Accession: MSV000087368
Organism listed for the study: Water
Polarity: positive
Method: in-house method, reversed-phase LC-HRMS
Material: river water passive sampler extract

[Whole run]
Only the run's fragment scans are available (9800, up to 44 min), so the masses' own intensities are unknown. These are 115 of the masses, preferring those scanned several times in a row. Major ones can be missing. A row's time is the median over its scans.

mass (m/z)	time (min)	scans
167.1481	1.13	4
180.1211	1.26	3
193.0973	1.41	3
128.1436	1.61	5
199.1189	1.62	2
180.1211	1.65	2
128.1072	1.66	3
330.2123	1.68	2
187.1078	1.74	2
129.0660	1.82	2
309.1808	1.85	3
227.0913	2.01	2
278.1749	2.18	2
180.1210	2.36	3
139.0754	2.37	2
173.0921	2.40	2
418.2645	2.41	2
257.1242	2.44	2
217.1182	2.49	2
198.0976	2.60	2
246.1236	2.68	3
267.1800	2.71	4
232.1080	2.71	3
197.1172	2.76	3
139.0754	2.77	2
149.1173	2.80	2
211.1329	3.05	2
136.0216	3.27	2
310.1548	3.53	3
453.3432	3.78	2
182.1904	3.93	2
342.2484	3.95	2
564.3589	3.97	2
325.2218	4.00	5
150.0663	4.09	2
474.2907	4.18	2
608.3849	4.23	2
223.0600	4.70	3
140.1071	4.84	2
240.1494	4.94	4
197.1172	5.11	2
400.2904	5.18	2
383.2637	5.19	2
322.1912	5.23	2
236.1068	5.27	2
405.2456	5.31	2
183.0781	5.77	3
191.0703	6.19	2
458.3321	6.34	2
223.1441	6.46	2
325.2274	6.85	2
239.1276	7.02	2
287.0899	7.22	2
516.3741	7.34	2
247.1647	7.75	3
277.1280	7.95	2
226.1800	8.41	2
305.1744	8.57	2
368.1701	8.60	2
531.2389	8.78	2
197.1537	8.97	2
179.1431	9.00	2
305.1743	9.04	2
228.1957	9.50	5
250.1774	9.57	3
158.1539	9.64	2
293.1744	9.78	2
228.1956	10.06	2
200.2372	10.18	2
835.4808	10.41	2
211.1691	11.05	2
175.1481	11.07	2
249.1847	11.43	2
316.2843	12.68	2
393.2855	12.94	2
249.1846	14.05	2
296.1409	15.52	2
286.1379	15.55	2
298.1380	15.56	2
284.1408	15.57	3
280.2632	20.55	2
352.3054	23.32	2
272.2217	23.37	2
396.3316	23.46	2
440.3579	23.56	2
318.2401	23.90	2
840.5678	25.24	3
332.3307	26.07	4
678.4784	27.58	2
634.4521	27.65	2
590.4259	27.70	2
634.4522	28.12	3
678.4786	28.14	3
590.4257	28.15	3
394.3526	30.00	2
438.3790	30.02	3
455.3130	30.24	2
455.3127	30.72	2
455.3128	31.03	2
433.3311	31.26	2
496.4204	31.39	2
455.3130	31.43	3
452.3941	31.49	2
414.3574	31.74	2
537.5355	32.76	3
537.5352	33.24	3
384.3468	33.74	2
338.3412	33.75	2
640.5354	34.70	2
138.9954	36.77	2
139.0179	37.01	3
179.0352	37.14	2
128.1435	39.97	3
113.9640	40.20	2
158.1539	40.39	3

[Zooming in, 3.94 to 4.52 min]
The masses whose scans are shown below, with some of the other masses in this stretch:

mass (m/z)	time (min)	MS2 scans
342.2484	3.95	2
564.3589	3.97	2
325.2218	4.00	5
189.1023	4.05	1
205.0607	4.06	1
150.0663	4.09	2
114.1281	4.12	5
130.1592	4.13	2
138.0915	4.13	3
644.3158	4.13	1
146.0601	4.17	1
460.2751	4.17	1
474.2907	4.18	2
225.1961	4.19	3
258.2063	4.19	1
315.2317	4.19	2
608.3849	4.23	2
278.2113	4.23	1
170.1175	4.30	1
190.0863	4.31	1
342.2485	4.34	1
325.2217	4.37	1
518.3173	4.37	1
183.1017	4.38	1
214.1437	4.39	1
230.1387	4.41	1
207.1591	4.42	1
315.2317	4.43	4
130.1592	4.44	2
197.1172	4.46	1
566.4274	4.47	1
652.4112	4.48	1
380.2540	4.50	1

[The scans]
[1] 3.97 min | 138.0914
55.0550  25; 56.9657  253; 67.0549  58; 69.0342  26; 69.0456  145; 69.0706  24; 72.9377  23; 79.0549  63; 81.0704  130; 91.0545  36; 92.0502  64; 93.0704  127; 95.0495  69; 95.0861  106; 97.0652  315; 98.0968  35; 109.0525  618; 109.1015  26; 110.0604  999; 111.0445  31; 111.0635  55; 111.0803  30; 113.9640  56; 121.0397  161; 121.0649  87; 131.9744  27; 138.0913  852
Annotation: Composition C8H12NO+; not identified further. (p = 1.00).
Peak formulas, by exact mass: 138.0913 = C8H12NO+ precursor; 121.0649 = C8H9O+ loss of NH3; 110.0604 = C6H8NO+ loss of C2H4; 109.0525 = C6H7NO+•; 97.0652 = C6H9O+ loss of C2H3N; 95.0861 = C7H11+ loss of HNCO; 95.0495 = C6H7O+ loss of C2H5N; 93.0704 = C7H9+ loss of CH3NO; 92.0502 = C6H6N+ loss of C2H6O; 81.0704 = C6H9+ loss of C2H3NO; 79.0549 = C6H7+ loss of C2H5NO; 67.0549 = C5H7+ loss of C3H5NO

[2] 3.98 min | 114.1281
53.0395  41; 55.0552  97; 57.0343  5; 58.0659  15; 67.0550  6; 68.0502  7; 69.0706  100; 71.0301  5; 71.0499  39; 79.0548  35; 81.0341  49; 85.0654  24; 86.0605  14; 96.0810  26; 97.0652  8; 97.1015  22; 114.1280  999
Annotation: C7H16N+; most likely C7H15N as [M+H]+. No structure assigned. (p = 0.94).
Peak formulas, by exact mass: 114.1280 = C7H16N+ precursor; 97.1015 = C7H13+ loss of NH3; 69.0706 = C5H9+ loss of C2H7N; 58.0659 = C3H8N+ loss of C4H8; 55.0552 = C4H7+ loss of C3H9N; 53.0395 = C4H5+

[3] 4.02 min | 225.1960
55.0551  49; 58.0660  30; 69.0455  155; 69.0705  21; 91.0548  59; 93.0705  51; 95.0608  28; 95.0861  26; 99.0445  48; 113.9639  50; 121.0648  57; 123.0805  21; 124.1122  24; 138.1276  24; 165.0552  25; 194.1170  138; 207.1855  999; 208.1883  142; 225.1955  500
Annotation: C13H25N2O+; most likely C13H24N2O as [M+H]+. No structure assigned. (p = 0.91).
Candidates for C13H24N2O [M+H]+, with the chance of each: 0.36 1-(1H-imidazol-2-yl)decan-1-ol, CCCCCCCCCC(O)c1ncc[nH]1; 0.12 1-(1H-imidazol-2-yl)decan-2-ol, CCCCCCCCC(O)Cc1ncc[nH]1; 0.04 CCCCCCCCCC(O)c1cnc[nH]1 (in silico); 0.48 none of these
Peak formulas, by exact mass: 225.1955 = C13H25N2O+ precursor; 207.1855 = C13H23N2+ loss of H2O; 121.0648 = C8H9O+; 93.0705 = C7H9+; 91.0548 = C7H7+; 69.0455 = C3H5N2+; 55.0551 = C4H7+

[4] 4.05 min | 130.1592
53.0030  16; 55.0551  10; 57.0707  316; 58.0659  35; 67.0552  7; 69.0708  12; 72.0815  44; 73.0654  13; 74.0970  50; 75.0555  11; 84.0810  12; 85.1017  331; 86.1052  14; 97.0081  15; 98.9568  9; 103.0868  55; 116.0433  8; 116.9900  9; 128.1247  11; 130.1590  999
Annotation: Composition C8H20N+; not identified further. (p = 0.97). Class: Organonitrogen compounds.
Peak formulas, by exact mass: 130.1590 = C8H20N+ precursor; 85.1017 = C6H13+ loss of C2H7N; 74.0970 = C4H12N+ loss of C4H8; 72.0815 = C4H10N+ loss of C4H10; 58.0659 = C3H8N+ loss of C5H12; 57.0707 = C4H9+ loss of C4H11N

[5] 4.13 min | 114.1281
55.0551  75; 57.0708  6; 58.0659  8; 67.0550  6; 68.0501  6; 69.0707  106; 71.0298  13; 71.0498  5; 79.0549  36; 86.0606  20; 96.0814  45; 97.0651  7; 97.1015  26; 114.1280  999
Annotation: Composition C7H16N+; not identified further. (p = 1.00).
Peak formulas, by exact mass: 114.1280 = C7H16N+ precursor; 97.1015 = C7H13+ loss of NH3; 69.0707 = C5H9+ loss of C2H7N; 58.0659 = C3H8N+ loss of C4H8; 57.0708 = C4H9+ loss of C3H7N; 55.0551 = C4H7+ loss of C3H9N

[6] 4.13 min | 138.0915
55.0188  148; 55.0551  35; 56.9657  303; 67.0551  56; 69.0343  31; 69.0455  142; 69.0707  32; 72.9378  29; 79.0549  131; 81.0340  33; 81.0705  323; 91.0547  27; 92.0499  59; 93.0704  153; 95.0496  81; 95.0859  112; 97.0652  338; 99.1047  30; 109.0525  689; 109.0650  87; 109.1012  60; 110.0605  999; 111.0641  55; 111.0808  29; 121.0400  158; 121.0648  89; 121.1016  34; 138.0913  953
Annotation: Composition C8H12NO+; not identified further. (p = 1.00).
Peak formulas, by exact mass: 138.0913 = C8H12NO+ precursor; 121.0648 = C8H9O+ loss of NH3; 110.0605 = C6H8NO+ loss of C2H4; 109.0650 = C7H9O+ loss of CH3N; 109.0525 = C6H7NO+•; 97.0652 = C6H9O+ loss of C2H3N; 95.0859 = C7H11+ loss of HNCO; 95.0496 = C6H7O+ loss of C2H5N; 93.0704 = C7H9+ loss of CH3NO; 92.0499 = C6H6N+ loss of C2H6O; 81.0705 = C6H9+ loss of C2H3NO; 79.0549 = C6H7+ loss of C2H5NO; 67.0551 = C5H7+ loss of C3H5NO; 55.0188 = C3H3O+ loss of C5H9N

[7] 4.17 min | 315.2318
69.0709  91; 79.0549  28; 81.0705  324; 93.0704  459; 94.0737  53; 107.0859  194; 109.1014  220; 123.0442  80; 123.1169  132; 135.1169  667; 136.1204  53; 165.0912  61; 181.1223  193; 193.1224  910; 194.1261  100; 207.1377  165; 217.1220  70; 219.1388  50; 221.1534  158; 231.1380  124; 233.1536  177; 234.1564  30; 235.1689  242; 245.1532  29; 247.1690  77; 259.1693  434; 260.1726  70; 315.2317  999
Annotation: C21H31O2+; most likely C21H30O2 as [M+H]+. No structure assigned. (p = 0.95).
Candidates for C21H30O2 [M+H]+, with the chance of each: 0.21 delta9-Tetrahydrocannabinol, CCCCCc1cc(O)c2c(c1)OC(C)(C)C1CCC(C)=CC21; 0.19 Cannabidiol, C=C(C)C1CCC(C)=CC1c1c(O)cc(CCCCC)cc1O; 0.04 Isotetrahydrocannabinol, C=C(C)C1CCC2(C)CC1c1c(O)cc(CCCCC)cc1O2; 0.04 C=C(C)C1CCC=C(C)C1c1c(O)cc(CCCCC)cc1O; 0.04 CC=CC1CCC(C)=CC1c1c(O)cc(CCCCC)cc1O; 0.48 none of these
Peak formulas, by exact mass: 315.2317 = C21H31O2+ precursor; 259.1693 = C17H23O2+ loss of C4H8; 247.1690 = C16H23O2+ loss of C5H8; 235.1689 = C15H23O2+ loss of C6H8; 233.1536 = C15H21O2+ loss of C6H10; 231.1380 = C15H19O2+ loss of C6H12; 221.1534 = C14H21O2+ loss of C7H10; 219.1388 = C14H19O2+ loss of C7H12; 217.1220 = C14H17O2+ loss of C7H14; 207.1377 = C13H19O2+; 193.1224 = C12H17O2+; 181.1223 = C11H17O2+; 165.0912 = C10H13O2+; 135.1169 = C10H15+; 123.1169 = C9H15+; 123.0442 = C7H7O2+; 109.1014 = C8H13+; 107.0859 = C8H11+; 93.0704 = C7H9+; 81.0705 = C6H9+

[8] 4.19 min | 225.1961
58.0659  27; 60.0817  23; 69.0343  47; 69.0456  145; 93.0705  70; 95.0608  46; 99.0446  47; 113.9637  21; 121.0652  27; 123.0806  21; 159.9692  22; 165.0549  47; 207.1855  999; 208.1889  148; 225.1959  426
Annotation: C13H25N2O+; most likely C13H24N2O as [M+H]+. No structure assigned. (p = 0.93).
Candidates for C13H24N2O [M+H]+, with the chance of each: 0.36 1-(1H-imidazol-2-yl)decan-1-ol, CCCCCCCCCC(O)c1ncc[nH]1; 0.12 1-(1H-imidazol-2-yl)decan-2-ol, CCCCCCCCC(O)Cc1ncc[nH]1; 0.04 CCCCCCCCCC(O)c1cnc[nH]1 (in silico); 0.48 none of these
Peak formulas, by exact mass: 225.1959 = C13H25N2O+ precursor; 207.1855 = C13H23N2+ loss of H2O; 95.0608 = C5H7N2+; 93.0705 = C7H9+; 69.0456 = C3H5N2+; 69.0343 = C4H5O+

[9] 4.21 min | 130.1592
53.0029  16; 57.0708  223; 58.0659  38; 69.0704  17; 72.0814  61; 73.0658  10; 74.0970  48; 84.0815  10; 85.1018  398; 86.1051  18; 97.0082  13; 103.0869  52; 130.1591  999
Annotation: Composition C8H20N+; not identified further. (p = 0.97). Class: Organonitrogen compounds.
Peak formulas, by exact mass: 130.1591 = C8H20N+ precursor; 85.1018 = C6H13+ loss of C2H7N; 74.0970 = C4H12N+ loss of C4H8; 72.0814 = C4H10N+ loss of C4H10; 69.0704 = C5H9+; 58.0659 = C3H8N+ loss of C5H12; 57.0708 = C4H9+ loss of C4H11N

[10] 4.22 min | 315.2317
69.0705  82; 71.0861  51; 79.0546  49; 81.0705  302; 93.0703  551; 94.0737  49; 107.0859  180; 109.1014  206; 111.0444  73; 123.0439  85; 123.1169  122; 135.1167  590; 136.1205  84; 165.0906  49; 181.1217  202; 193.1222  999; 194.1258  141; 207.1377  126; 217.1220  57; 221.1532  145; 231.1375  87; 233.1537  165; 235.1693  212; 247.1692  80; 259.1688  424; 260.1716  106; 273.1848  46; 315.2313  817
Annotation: C21H31O2+; most likely C21H30O2 as [M+H]+. No structure assigned. (p = 0.95).
Candidates for C21H30O2 [M+H]+, with the chance of each: 0.21 delta9-Tetrahydrocannabinol, CCCCCc1cc(O)c2c(c1)OC(C)(C)C1CCC(C)=CC21; 0.19 Cannabidiol, C=C(C)C1CCC(C)=CC1c1c(O)cc(CCCCC)cc1O; 0.04 Isotetrahydrocannabinol, C=C(C)C1CCC2(C)CC1c1c(O)cc(CCCCC)cc1O2; 0.04 C=C(C)C1CCC=C(C)C1c1c(O)cc(CCCCC)cc1O; 0.04 CC=CC1CCC(C)=CC1c1c(O)cc(CCCCC)cc1O; 0.48 none of these
Peak formulas, by exact mass: 315.2313 = C21H31O2+ precursor; 273.1848 = C18H25O2+ loss of C3H6; 259.1688 = C17H23O2+ loss of C4H8; 247.1692 = C16H23O2+ loss of C5H8; 235.1693 = C15H23O2+ loss of C6H8; 233.1537 = C15H21O2+ loss of C6H10; 231.1375 = C15H19O2+ loss of C6H12; 221.1532 = C14H21O2+ loss of C7H10; 217.1220 = C14H17O2+ loss of C7H14; 207.1377 = C13H19O2+; 193.1222 = C12H17O2+; 181.1217 = C11H17O2+; 165.0906 = C10H13O2+; 135.1167 = C10H15+; 123.1169 = C9H15+; 123.0439 = C7H7O2+; 111.0444 = C6H7O2+; 109.1014 = C8H13+; 107.0859 = C8H11+; 93.0703 = C7H9+; 81.0705 = C6H9+; 79.0546 = C6H7+; 71.0861 = C5H11+; 69.0705 = C5H9+

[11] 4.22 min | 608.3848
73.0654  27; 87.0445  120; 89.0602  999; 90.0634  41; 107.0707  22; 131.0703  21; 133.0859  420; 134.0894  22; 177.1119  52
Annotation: Level 3: C26H54O14 | [M+NH4]+ | HO-PEG13-OH or isomer | OCCOCCOCCOCCOCCOCCOCCOCCOCCOCCOCCOCCOCCO.
Peak formulas, by exact mass: 177.1119 = C8H17O4+; 133.0859 = C6H13O3+; 89.0602 = C4H9O2+; 87.0445 = C4H7O2+; 73.0654 = C4H9O+

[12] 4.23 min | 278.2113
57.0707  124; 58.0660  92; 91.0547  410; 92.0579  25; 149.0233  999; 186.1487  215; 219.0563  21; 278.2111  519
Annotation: C17H28NO2+; most likely C17H28NO2 as [M]+. No structure assigned.

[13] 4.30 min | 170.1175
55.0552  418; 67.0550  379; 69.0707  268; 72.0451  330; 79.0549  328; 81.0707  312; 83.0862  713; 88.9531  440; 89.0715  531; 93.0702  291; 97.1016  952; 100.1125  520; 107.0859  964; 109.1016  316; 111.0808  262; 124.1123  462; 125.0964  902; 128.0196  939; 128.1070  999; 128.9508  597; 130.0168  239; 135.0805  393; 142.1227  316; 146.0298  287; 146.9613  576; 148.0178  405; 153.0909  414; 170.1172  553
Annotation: Composition C9H16NO2+; not identified further. (p = 0.99).
Peak formulas, by exact mass: 170.1172 = C9H16NO2+ precursor; 153.0909 = C9H13O2+ loss of NH3; 142.1227 = C8H16NO+ loss of CO; 135.0805 = C9H11O+ loss of H2O + NH3; 128.1070 = C7H14NO+ loss of C2H2O; 125.0964 = C8H13O+ loss of CH3NO; 124.1123 = C8H14N+ loss of CH2O2; 111.0808 = C7H11O+ loss of C2H5NO; 109.1016 = C8H13+ loss of CH3NO2; 107.0859 = C8H11+ loss of CH5NO2; 100.1125 = C6H14N+ loss of C3H2O2; 97.1016 = C7H13+ loss of C2H3NO2; 93.0702 = C7H9+ loss of C2H7NO2; 83.0862 = C6H11+ loss of C3H5NO2; 81.0707 = C6H9+ loss of C3H7NO2; 79.0549 = C6H7+ loss of C3H9NO2; 72.0451 = C3H6NO+ loss of C6H10O; 69.0707 = C5H9+; 67.0550 = C5H7+; 55.0552 = C4H7+

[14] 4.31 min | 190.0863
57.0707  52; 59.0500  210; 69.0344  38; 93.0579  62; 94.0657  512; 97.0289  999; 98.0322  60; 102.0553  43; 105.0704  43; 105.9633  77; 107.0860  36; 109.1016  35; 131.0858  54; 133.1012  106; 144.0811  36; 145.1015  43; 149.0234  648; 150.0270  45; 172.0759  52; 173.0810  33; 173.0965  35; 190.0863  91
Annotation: C11H12NO2+; most likely C11H11NO2 as [M+H]+. No structure assigned. (p = 0.77).
Peak formulas, by exact mass: 190.0863 = C11H12NO2+ precursor; 172.0759 = C11H10NO+ loss of H2O; 131.0858 = C10H11+ loss of CHNO2; 105.0704 = C8H9+ loss of C3H3NO2; 102.0553 = C4H8NO2+ loss of C7H4; 97.0289 = C5H5O2+ loss of C6H7N; 94.0657 = C6H8N+ loss of C5H4O2; 59.0500 = C3H7O+

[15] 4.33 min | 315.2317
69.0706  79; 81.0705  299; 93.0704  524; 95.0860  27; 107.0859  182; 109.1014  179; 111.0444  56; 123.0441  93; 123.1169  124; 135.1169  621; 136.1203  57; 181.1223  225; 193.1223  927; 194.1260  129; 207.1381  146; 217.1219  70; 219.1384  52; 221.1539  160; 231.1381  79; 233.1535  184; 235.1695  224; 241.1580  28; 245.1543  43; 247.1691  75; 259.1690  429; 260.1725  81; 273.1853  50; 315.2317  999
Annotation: C21H31O2+; most likely C21H30O2 as [M+H]+. No structure assigned. (p = 0.95).
Candidates for C21H30O2 [M+H]+, with the chance of each: 0.21 delta9-Tetrahydrocannabinol, CCCCCc1cc(O)c2c(c1)OC(C)(C)C1CCC(C)=CC21; 0.19 Cannabidiol, C=C(C)C1CCC(C)=CC1c1c(O)cc(CCCCC)cc1O; 0.04 Isotetrahydrocannabinol, C=C(C)C1CCC2(C)CC1c1c(O)cc(CCCCC)cc1O2; 0.04 C=C(C)C1CCC=C(C)C1c1c(O)cc(CCCCC)cc1O; 0.04 CC=CC1CCC(C)=CC1c1c(O)cc(CCCCC)cc1O; 0.48 none of these
Peak formulas, by exact mass: 315.2317 = C21H31O2+ precursor; 273.1853 = C18H25O2+ loss of C3H6; 259.1690 = C17H23O2+ loss of C4H8; 247.1691 = C16H23O2+ loss of C5H8; 245.1543 = C16H21O2+ loss of C5H10; 235.1695 = C15H23O2+ loss of C6H8; 233.1535 = C15H21O2+ loss of C6H10; 231.1381 = C15H19O2+ loss of C6H12; 221.1539 = C14H21O2+ loss of C7H10; 219.1384 = C14H19O2+ loss of C7H12; 217.1219 = C14H17O2+ loss of C7H14; 207.1381 = C13H19O2+; 193.1223 = C12H17O2+; 181.1223 = C11H17O2+; 135.1169 = C10H15+; 123.1169 = C9H15+; 123.0441 = C7H7O2+; 111.0444 = C6H7O2+; 109.1014 = C8H13+; 107.0859 = C8H11+; 93.0704 = C7H9+; 81.0705 = C6H9+; 69.0706 = C5H9+

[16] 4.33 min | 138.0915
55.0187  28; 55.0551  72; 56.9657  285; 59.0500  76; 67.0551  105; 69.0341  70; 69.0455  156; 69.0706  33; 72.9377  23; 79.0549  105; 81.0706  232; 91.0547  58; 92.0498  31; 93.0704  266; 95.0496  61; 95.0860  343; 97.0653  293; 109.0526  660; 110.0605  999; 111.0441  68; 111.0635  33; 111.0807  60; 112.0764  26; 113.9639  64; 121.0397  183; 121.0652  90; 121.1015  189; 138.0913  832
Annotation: C8H12NO+; most likely C8H11NO as [M+H]+. No structure assigned. (p = 0.91).
Candidates for C8H11NO [M+H]+, with the chance of each: 0.15 4-(ethylamino)phenol, CCNc1ccc(O)cc1; 0.85 none of these
Peak formulas, by exact mass: 138.0913 = C8H12NO+ precursor; 121.0652 = C8H9O+ loss of NH3; 111.0807 = C7H11O+ loss of HCN; 110.0605 = C6H8NO+ loss of C2H4; 109.0526 = C6H7NO+•; 97.0653 = C6H9O+ loss of C2H3N; 95.0860 = C7H11+ loss of HNCO; 95.0496 = C6H7O+ loss of C2H5N; 93.0704 = C7H9+ loss of CH3NO; 91.0547 = C7H7+ loss of CH5NO; 81.0706 = C6H9+ loss of C2H3NO; 79.0549 = C6H7+ loss of C2H5NO; 69.0341 = C4H5O+ loss of C4H7N; 67.0551 = C5H7+ loss of C3H5NO; 59.0500 = C3H7O+ loss of C5H5N; 55.0551 = C4H7+ loss of C4H5NO

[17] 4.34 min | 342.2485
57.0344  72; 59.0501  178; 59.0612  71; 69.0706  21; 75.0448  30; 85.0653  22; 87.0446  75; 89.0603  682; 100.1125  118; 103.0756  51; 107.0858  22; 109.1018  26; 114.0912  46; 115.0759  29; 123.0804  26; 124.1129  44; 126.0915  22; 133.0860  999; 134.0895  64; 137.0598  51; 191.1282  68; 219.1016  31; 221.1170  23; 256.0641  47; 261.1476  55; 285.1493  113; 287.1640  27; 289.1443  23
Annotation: Composition C15H36NO7+; not identified further. Another ion of the same compound would help confirm this. (p = 0.94).
Peak formulas, by exact mass: 137.0598 = C8H9O2+; 133.0860 = C6H13O3+; 103.0756 = C5H11O2+; 89.0603 = C4H9O2+; 87.0446 = C4H7O2+; 59.0501 = C3H7O+; 57.0344 = C3H5O+

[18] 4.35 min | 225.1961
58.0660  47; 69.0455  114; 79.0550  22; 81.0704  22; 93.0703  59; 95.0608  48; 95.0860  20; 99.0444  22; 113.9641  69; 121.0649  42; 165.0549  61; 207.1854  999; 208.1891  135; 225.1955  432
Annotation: C13H25N2O+; most likely C13H24N2O as [M+H]+. No structure assigned. (p = 0.93).
Candidates for C13H24N2O [M+H]+, with the chance of each: 0.36 1-(1H-imidazol-2-yl)decan-1-ol, CCCCCCCCCC(O)c1ncc[nH]1; 0.12 1-(1H-imidazol-2-yl)decan-2-ol, CCCCCCCCC(O)Cc1ncc[nH]1; 0.04 CCCCCCCCCC(O)c1cnc[nH]1 (in silico); 0.48 none of these
Peak formulas, by exact mass: 225.1955 = C13H25N2O+ precursor; 207.1854 = C13H23N2+ loss of H2O; 121.0649 = C8H9O+; 95.0608 = C5H7N2+; 93.0703 = C7H9+; 69.0455 = C3H5N2+; 58.0660 = C3H8N+

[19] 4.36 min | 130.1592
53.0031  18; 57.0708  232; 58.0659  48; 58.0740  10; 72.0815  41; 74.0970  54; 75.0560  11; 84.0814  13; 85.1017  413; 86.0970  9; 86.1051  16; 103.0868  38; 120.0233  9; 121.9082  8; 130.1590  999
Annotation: Composition C8H20N+; not identified further. (p = 0.97). Class: Organonitrogen compounds.
Peak formulas, by exact mass: 130.1590 = C8H20N+ precursor; 85.1017 = C6H13+ loss of C2H7N; 74.0970 = C4H12N+ loss of C4H8; 72.0815 = C4H10N+ loss of C4H10; 58.0659 = C3H8N+ loss of C5H12; 57.0708 = C4H9+ loss of C4H11N

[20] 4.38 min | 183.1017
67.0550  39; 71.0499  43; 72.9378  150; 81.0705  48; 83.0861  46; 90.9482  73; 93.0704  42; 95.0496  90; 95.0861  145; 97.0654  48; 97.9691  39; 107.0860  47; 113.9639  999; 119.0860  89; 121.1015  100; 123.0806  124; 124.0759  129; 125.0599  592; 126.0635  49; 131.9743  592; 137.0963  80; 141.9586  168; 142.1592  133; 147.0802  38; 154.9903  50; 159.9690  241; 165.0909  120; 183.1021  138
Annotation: C10H15O3+; most likely C10H14O3 as [M+H]+. No structure assigned. Much of the strong signal is not assigned to this ion.

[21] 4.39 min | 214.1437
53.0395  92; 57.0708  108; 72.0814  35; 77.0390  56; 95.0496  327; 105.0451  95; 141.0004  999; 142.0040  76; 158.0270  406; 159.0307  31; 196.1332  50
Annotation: Ion formula probably C11H20NO3+. Another ion of the same compound would help confirm this. Much of the strong signal is not assigned to this ion.

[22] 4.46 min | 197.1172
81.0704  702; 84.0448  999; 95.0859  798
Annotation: C11H17O3+; most likely C11H16O3 as [M+H]+. No structure assigned. (p = 0.79).
Peak formulas, by exact mass: 95.0859 = C7H11+; 81.0704 = C6H9+

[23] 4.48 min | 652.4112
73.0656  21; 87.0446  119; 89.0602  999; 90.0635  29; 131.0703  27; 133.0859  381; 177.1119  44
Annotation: [M+NH4]+ of C28H58O15, probably HO-PEG14-OH, OCCOCCOCCOCCOCCOCCOCCOCCOCCOCCOCCOCCOCCOCCO. (p = 0.86). Class: Organooxygen compounds.
Candidates for C28H58O15 [M+NH4]+, with the chance of each: 0.86 HO-PEG14-OH, OCCOCCOCCOCCOCCOCCOCCOCCOCCOCCOCCOCCOCCOCCO; 0.14 none of these
Peak formulas, by exact mass: 177.1119 = C8H17O4+ (piece *CCOCCOCCOCCO); 133.0859 = C6H13O3+ (piece *CCOCCOCCO); 89.0602 = C4H9O2+ (piece *CCOCCO); 87.0446 = C4H7O2+

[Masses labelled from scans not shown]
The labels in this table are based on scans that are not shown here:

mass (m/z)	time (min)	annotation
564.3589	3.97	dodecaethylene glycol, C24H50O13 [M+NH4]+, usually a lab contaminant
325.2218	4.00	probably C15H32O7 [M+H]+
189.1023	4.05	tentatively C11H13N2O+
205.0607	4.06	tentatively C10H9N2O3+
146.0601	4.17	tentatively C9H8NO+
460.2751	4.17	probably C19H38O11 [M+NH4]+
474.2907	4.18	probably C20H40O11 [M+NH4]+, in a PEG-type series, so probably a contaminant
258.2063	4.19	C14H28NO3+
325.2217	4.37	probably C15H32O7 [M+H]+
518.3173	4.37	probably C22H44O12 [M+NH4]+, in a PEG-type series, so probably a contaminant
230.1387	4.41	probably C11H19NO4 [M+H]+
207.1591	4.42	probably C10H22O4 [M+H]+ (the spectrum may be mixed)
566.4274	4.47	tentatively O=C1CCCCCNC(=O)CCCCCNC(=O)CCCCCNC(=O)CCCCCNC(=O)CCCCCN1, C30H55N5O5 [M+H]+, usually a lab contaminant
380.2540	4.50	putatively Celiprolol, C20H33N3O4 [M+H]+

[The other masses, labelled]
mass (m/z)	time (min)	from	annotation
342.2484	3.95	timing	probably [M+NH4]+ of the molecule that gives 325.2218 (C15H32O7)
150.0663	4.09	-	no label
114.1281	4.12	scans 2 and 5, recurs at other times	probably C7H15N [M+H]+ (perhaps background, or a peak's tail)
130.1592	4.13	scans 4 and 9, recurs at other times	C8H20N+ (perhaps background, or a peak's tail)
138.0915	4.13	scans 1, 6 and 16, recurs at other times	probably C8H11NO [M+H]+ (perhaps background, or a peak's tail)
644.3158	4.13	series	likely a PEG-type polymer or detergent, one of a series 44.026 Da apart in neutral mass
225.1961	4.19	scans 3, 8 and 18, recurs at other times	probably C13H24N2O [M+H]+ (perhaps background, or a peak's tail)
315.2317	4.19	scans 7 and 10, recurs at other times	probably C21H30O2 [M+H]+ (perhaps background, or a peak's tail)
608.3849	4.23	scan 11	tentatively HO-PEG13-OH or an isomer, C26H54O14 [M+NH4]+, usually a lab contaminant
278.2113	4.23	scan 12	probably C17H28NO2 [M]+
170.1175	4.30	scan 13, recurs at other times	C9H16NO2+ (perhaps background, or a peak's tail)
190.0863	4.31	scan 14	probably C11H11NO2 [M+H]+
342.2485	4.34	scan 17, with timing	probably [M+NH4]+ of the molecule that gives 325.2217 (C15H32O7)
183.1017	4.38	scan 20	probably C10H14O3 [M+H]+ (the spectrum may be mixed)
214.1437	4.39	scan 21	tentatively C11H20NO3+ (the spectrum may be mixed)
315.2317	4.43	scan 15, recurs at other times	probably C21H30O2 [M+H]+ (perhaps background, or a peak's tail)
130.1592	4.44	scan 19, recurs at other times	C8H20N+ (perhaps background, or a peak's tail)
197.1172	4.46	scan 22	probably C11H16O3 [M+H]+
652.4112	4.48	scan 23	likely HO-PEG14-OH, C28H58O15 [M+NH4]+, usually a lab contaminant

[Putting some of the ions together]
- At 4.00 min, 2 masses probably come from one molecule, C15H32O7: 325.2218 [M+H]+ and 342.2484 [M+NH4]+.
- At 4.37 min, 2 masses probably come from one molecule, C15H32O7: 325.2217 [M+H]+ and 342.2485 [M+NH4]+.